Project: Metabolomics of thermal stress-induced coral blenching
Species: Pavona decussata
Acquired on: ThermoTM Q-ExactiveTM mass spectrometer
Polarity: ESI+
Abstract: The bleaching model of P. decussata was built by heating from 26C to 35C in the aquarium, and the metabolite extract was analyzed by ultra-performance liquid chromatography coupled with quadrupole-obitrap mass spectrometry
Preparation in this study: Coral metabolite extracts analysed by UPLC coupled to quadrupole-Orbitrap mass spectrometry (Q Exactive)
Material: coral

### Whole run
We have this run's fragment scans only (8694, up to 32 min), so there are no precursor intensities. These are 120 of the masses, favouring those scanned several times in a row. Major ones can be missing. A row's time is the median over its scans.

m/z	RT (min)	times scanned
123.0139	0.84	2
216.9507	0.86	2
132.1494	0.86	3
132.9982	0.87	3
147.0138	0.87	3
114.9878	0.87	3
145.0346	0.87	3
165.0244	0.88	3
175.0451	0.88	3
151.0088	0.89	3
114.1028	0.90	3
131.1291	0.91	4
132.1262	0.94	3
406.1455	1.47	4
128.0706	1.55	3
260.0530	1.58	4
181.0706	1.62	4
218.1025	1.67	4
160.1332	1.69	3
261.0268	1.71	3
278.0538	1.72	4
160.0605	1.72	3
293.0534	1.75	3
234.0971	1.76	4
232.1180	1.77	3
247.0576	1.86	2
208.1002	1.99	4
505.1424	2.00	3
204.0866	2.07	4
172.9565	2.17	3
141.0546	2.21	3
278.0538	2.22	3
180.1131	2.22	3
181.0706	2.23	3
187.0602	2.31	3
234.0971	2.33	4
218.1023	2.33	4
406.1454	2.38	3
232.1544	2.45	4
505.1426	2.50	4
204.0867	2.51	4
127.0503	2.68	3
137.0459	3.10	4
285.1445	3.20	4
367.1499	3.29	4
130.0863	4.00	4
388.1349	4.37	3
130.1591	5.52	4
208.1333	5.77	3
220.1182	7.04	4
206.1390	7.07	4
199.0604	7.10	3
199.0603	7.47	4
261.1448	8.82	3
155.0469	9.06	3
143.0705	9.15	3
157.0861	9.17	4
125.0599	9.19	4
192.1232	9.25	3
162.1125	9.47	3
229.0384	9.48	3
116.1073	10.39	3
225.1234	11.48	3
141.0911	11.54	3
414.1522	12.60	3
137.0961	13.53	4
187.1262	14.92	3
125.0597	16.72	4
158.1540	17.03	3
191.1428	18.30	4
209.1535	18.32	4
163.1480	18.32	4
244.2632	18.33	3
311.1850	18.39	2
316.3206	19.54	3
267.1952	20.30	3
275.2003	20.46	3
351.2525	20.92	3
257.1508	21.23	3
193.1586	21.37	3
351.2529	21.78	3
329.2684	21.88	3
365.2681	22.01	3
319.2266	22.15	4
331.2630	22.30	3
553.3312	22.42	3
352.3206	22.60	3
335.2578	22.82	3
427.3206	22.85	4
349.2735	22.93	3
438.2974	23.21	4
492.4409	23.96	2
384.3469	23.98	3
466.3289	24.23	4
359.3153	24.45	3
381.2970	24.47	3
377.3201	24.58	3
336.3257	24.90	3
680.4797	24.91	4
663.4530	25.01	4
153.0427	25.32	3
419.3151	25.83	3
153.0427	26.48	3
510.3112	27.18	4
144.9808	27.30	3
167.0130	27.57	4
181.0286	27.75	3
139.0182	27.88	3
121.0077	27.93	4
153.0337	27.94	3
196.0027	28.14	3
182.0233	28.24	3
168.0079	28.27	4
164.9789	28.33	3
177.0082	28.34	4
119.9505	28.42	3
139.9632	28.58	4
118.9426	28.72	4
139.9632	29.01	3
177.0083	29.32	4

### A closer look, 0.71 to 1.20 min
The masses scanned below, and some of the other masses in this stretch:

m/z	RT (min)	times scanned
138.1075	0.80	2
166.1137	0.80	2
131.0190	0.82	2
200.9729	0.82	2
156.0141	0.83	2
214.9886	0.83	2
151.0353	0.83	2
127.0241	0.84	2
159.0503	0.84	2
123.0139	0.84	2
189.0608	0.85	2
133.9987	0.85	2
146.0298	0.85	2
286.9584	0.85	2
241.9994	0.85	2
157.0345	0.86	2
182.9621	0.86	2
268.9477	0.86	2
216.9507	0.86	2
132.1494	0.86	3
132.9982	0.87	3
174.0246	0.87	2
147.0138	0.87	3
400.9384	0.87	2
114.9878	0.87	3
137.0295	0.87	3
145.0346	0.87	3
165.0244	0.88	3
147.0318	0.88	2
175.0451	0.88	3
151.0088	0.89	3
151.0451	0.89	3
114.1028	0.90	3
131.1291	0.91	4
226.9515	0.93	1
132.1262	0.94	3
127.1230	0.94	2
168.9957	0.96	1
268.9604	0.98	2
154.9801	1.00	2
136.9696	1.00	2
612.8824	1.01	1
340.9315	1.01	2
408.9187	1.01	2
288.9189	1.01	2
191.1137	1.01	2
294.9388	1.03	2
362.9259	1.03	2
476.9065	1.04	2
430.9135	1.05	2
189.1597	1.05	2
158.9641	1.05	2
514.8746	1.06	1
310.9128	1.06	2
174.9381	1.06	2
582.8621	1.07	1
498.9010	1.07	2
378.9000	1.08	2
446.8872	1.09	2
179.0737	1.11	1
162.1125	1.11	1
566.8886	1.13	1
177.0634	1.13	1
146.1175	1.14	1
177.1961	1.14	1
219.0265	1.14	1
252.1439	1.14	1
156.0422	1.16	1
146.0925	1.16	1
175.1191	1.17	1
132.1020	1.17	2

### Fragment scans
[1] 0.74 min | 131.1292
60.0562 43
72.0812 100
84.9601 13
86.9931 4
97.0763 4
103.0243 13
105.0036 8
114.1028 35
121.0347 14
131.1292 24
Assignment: Level 2: Agmatine | C5H14N4 | [M+H]+ | C(CN)CCNC(=N)N. (Organic nitrogen compounds / Organonitrogen compounds).
Assigned peaks:
  72.0812 C4H10N+
  114.1028 C5H12N3+
  131.1292 C5H15N4+ (precursor)

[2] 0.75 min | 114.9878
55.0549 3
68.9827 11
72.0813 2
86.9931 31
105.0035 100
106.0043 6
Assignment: Likely magnesium adduct ion: MgC2H3O4+. (p = 0.84)

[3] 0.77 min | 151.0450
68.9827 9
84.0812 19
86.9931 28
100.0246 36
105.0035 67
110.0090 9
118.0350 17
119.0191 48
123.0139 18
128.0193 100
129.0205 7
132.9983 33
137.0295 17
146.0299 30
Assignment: Precursor loses C2H4 to 123.0139, CH4O to 119.0191, C2H6O to 105.0035.

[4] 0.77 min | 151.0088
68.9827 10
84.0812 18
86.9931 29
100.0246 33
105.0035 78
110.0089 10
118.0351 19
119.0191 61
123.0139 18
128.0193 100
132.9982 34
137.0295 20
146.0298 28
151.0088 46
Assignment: Precursor loses H2O to 132.9982, CO to 123.0139, CH2O2 to 105.0035, CH2O2 + H2O to 86.9931.

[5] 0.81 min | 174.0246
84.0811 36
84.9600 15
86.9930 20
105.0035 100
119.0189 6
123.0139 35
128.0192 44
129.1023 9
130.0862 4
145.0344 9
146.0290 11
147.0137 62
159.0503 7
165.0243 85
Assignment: Precursor loses HCN to 147.0137, CO to 146.0290, CH2O2 to 128.0192.

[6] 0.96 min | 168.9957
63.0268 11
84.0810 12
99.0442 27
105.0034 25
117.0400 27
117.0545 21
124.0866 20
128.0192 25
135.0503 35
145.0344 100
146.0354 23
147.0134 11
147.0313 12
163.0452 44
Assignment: Not annotated.

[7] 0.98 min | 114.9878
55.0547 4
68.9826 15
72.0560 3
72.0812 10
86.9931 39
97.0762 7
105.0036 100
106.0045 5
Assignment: Likely magnesium adduct ion: MgC2H3O4+. (p = 0.84)

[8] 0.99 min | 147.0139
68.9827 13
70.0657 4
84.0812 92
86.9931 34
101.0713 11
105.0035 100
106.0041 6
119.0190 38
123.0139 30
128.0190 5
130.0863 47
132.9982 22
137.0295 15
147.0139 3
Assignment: Likely magnesium adduct ion: MgC3H7O5+. (p = 0.67)

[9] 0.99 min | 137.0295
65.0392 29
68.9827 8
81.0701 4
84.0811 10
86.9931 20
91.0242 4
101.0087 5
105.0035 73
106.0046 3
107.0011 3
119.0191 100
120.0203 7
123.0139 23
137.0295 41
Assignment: Likely magnesium adduct ion: MgC2H9O5+. (p = 0.80)

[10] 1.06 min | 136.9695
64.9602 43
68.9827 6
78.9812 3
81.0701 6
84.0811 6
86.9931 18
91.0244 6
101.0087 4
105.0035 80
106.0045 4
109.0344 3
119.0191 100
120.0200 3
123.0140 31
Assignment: No confident match or formula.

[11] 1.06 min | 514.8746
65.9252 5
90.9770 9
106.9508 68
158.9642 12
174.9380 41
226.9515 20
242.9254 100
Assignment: Likely inorganic or metal-containing ion. (p = 0.80)

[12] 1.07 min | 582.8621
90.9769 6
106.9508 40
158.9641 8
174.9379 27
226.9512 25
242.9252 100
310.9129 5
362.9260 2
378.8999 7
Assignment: Likely inorganic or metal-containing ion. (p = 0.80)

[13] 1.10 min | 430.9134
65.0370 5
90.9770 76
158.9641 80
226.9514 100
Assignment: Likely salt cluster ion. (p = 0.80)

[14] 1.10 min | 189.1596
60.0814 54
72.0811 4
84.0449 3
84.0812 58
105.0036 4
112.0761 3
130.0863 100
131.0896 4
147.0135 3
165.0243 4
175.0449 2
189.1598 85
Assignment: Neutral formula C9H20N2O2 ([M+H]+); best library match Nepsilon,nepsilon,nepsilon-trimethyllysine, SMILES C[N+](C)(C)CCCCC(N)C(=O)[O-]. Class: Organic acids and derivatives > Carboxylic acids and derivatives.
Assigned peaks:
  60.0814 C3H10N+ protonated trimethylamine
  84.0812 C5H10N+
  130.0863 C6H12NO2+
  189.1598 C9H21N2O2+ (precursor)

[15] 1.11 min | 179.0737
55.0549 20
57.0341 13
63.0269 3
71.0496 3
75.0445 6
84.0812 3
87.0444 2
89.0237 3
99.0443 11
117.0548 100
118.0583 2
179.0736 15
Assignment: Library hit: C[S+](C)CCC(O)CC(=O)[O-]; C7H14O3S; [M+H]+. Class: Organic acids and derivatives > Hydroxy acids and derivatives.
Assigned peaks:
  55.0549 C4H7+
  57.0341 C3H5O+
  63.0269 C2H7S+
  71.0496 C4H7O+
  75.0445 C3H7O2+
  87.0444 C4H7O2+
  89.0237 C3H5O3+
  99.0443 C5H7O2+
  117.0548 C5H9O3+
  179.0736 C7H15O3S+ (precursor)

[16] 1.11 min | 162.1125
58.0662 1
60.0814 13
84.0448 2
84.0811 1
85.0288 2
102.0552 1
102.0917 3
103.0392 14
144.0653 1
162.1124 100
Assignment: Ion formula C7H16NO3+; adduct and structure open. (p = 1.00).
Assigned peaks:
  60.0814 C3H10N+
  84.0448 C4H6NO+
  84.0811 C5H10N+
  85.0288 C4H5O2+
  102.0552 C4H8NO2+
  102.0917 C5H12NO+
  103.0392 C4H7O3+
  162.1124 C7H16NO3+ (precursor)

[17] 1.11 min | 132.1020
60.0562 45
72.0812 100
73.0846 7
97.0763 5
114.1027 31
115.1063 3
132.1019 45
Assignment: Ion formula C6H14NO2+; adduct and structure open. (p = 1.00).
Assigned peaks:
  72.0812 C4H10N+
  132.1019 C6H14NO2+ (precursor)

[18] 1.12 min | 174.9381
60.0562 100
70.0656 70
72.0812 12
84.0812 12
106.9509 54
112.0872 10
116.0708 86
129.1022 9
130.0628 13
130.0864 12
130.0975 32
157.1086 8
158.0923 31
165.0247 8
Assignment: No annotation.

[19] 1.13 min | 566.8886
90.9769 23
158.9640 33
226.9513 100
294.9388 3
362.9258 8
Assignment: Likely salt cluster ion. (p = 0.80)

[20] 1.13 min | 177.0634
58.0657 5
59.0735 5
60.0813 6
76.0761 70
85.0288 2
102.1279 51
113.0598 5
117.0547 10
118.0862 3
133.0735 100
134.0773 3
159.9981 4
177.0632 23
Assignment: Precursor loses CO2 to 133.0735. Fragments with one fitting formula: 117.0547 C5H9O3+, 113.0598 C6H9O2+, 58.0657 C3H8N+.

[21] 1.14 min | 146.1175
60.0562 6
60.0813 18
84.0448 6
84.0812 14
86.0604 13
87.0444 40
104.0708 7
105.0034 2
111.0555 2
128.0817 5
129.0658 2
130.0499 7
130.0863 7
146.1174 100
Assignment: Ion formula C7H16NO2+; adduct and structure open. (p = 1.00).
Assigned peaks:
  60.0813 C3H10N+
  84.0448 C4H6NO+
  84.0812 C5H10N+
  86.0604 C4H8NO+
  87.0444 C4H7O2+
  104.0708 C4H10NO2+
  130.0863 C6H12NO2+
  146.1174 C7H16NO2+ (precursor)

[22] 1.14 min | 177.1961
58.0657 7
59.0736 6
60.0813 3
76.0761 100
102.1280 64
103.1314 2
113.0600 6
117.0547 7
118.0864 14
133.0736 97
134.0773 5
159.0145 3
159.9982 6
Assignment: Fragments with one fitting formula: 102.1280 C6H16N+, 76.0761 C3H10NO+.

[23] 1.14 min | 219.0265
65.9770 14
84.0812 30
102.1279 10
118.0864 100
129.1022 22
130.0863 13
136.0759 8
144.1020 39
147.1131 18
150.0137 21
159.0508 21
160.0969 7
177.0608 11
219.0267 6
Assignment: No annotation.

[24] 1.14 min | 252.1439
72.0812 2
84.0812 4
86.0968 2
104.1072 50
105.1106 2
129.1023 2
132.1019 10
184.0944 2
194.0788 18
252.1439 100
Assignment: C10H22NO6+; most likely C10H22NO6 as [M]+. No structure assigned. (p = 0.76).
Possible structures for C10H22NO6 [M]+ (probability):
  C[N+](C)(C)CCOC(=O)C(O)C(O)C(O)CO (in silico) (20%)
  something else (80%)
Assigned peaks:
  84.0812 C5H10N+
  86.0968 C5H12N+
  104.1072 C5H14NO+
  132.1019 C6H14NO2+
  252.1439 C10H22NO6+ (precursor)

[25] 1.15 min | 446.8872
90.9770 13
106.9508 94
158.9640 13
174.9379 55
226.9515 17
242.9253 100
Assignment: Likely inorganic or metal-containing ion. (p = 0.80)

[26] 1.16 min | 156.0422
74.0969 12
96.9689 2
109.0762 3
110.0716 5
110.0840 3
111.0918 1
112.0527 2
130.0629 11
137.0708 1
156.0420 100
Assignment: Precursor loses CO2 to 112.0527, C3H9N to 96.9689.

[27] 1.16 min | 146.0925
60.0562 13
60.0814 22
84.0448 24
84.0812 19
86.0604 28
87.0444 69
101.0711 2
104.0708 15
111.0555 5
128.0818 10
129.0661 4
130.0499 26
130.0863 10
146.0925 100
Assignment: [M+H]+ of C5H11N3O2; best candidate, uncertain: 4-guanidinobutanoic acid, NC(N)=NCCCC(=O)O. (p = 0.57). Likely class: Carboxylic acids and derivatives.
Possible structures for C5H11N3O2 [M+H]+ (probability):
  4-guanidinobutanoic acid, NC(N)=NCCCC(=O)O (57%)
  4-(hydrazinylmethylideneamino)butanoic acid, NN=CNCCCC(=O)O (7%)
  something else (36%)
Assigned peaks:
  60.0814 C3H10N+
  84.0448 C4H6NO+
  86.0604 C4H8NO+
  87.0444 C4H7O2+
  104.0708 C4H10NO2+
  111.0555 C5H7N2O+
  128.0818 C5H10N3O+
  129.0661 C5H9N2O2+
  146.0925 C5H12N3O2+ (precursor)

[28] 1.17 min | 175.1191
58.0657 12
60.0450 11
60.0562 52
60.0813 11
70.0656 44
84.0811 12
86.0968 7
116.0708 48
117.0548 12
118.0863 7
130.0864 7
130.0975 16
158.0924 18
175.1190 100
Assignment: Formula C6H14N4O2, ion [M+H]+. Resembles Arginine (N=C(N)NCCCC(N)C(=O)O) but not peak for peak; possibly an isomer. (Organic acids and derivatives > Carboxylic acids and derivatives).
Assigned peaks:
  70.0656 C4H8N+
  116.0708 C5H10NO2+
  130.0975 C5H12N3O+
  158.0924 C6H12N3O2+
  175.1190 C6H15N4O2+ (precursor)

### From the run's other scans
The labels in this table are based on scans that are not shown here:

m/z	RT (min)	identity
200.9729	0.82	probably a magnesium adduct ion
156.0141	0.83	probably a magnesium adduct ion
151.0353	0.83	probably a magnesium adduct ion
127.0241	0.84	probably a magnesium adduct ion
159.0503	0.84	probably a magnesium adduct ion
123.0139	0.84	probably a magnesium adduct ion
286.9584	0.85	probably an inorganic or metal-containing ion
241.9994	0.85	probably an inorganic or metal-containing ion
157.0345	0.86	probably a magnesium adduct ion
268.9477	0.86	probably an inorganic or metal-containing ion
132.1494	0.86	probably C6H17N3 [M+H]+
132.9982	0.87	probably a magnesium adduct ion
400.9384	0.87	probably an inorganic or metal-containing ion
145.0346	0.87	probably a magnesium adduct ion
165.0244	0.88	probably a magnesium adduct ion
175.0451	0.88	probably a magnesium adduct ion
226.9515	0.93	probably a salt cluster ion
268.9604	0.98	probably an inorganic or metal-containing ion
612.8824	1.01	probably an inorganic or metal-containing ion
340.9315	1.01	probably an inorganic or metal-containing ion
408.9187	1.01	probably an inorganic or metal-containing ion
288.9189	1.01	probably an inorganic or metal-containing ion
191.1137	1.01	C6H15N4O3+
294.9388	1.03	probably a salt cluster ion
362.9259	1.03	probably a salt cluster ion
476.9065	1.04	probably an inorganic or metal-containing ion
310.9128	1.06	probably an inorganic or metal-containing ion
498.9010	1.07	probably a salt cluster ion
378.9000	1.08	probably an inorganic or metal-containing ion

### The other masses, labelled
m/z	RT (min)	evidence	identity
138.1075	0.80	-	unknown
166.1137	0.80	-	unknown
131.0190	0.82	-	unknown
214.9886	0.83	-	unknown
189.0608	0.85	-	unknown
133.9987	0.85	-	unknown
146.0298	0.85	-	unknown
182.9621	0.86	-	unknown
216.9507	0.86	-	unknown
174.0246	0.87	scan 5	unknown
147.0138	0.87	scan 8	probably a magnesium adduct ion
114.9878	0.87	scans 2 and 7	probably a magnesium adduct ion
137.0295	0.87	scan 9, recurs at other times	probably a magnesium adduct ion (perhaps background, or a peak's tail)
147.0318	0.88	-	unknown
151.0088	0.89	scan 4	unknown
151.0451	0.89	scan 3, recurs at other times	unknown (perhaps background, or a peak's tail)
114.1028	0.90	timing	probably [M+H-NH3]+ of the molecule that gives 131.1291 (putatively Agmatine)
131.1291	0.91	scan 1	putatively Agmatine, C5H14N4 [M+H]+
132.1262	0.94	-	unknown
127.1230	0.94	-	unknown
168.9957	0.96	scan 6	unknown
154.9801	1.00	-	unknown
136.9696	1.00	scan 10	unknown
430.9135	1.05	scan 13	probably a salt cluster ion
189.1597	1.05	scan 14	putatively Nepsilon,nepsilon,nepsilon-trimethyllysine, C9H20N2O2 [M+H]+
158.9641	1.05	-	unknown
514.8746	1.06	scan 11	probably an inorganic or metal-containing ion
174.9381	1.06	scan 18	unknown
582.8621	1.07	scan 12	probably an inorganic or metal-containing ion
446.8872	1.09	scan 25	probably an inorganic or metal-containing ion
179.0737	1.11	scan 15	putatively C[S+](C)CCC(O)CC(=O)[O-], C7H14O3S [M+H]+
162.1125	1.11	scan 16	C7H16NO3+
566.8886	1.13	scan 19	probably a salt cluster ion
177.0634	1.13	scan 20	unknown
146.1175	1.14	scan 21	C7H16NO2+
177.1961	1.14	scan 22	unknown
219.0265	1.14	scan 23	unknown
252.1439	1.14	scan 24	probably C10H22NO6 [M]+
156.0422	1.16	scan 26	unknown
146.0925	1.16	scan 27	tentatively 4-guanidinobutanoic acid, C5H11N3O2 [M+H]+
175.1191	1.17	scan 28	tentatively Arginine or an isomer, C6H14N4O2 [M+H]+
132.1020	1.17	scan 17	C6H14NO2+

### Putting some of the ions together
- At 0.91 min, 2 masses probably come from one molecule, putatively Agmatine (C5H14N4): 131.1291 [M+H]+ and 114.1028 [M+H-NH3]+.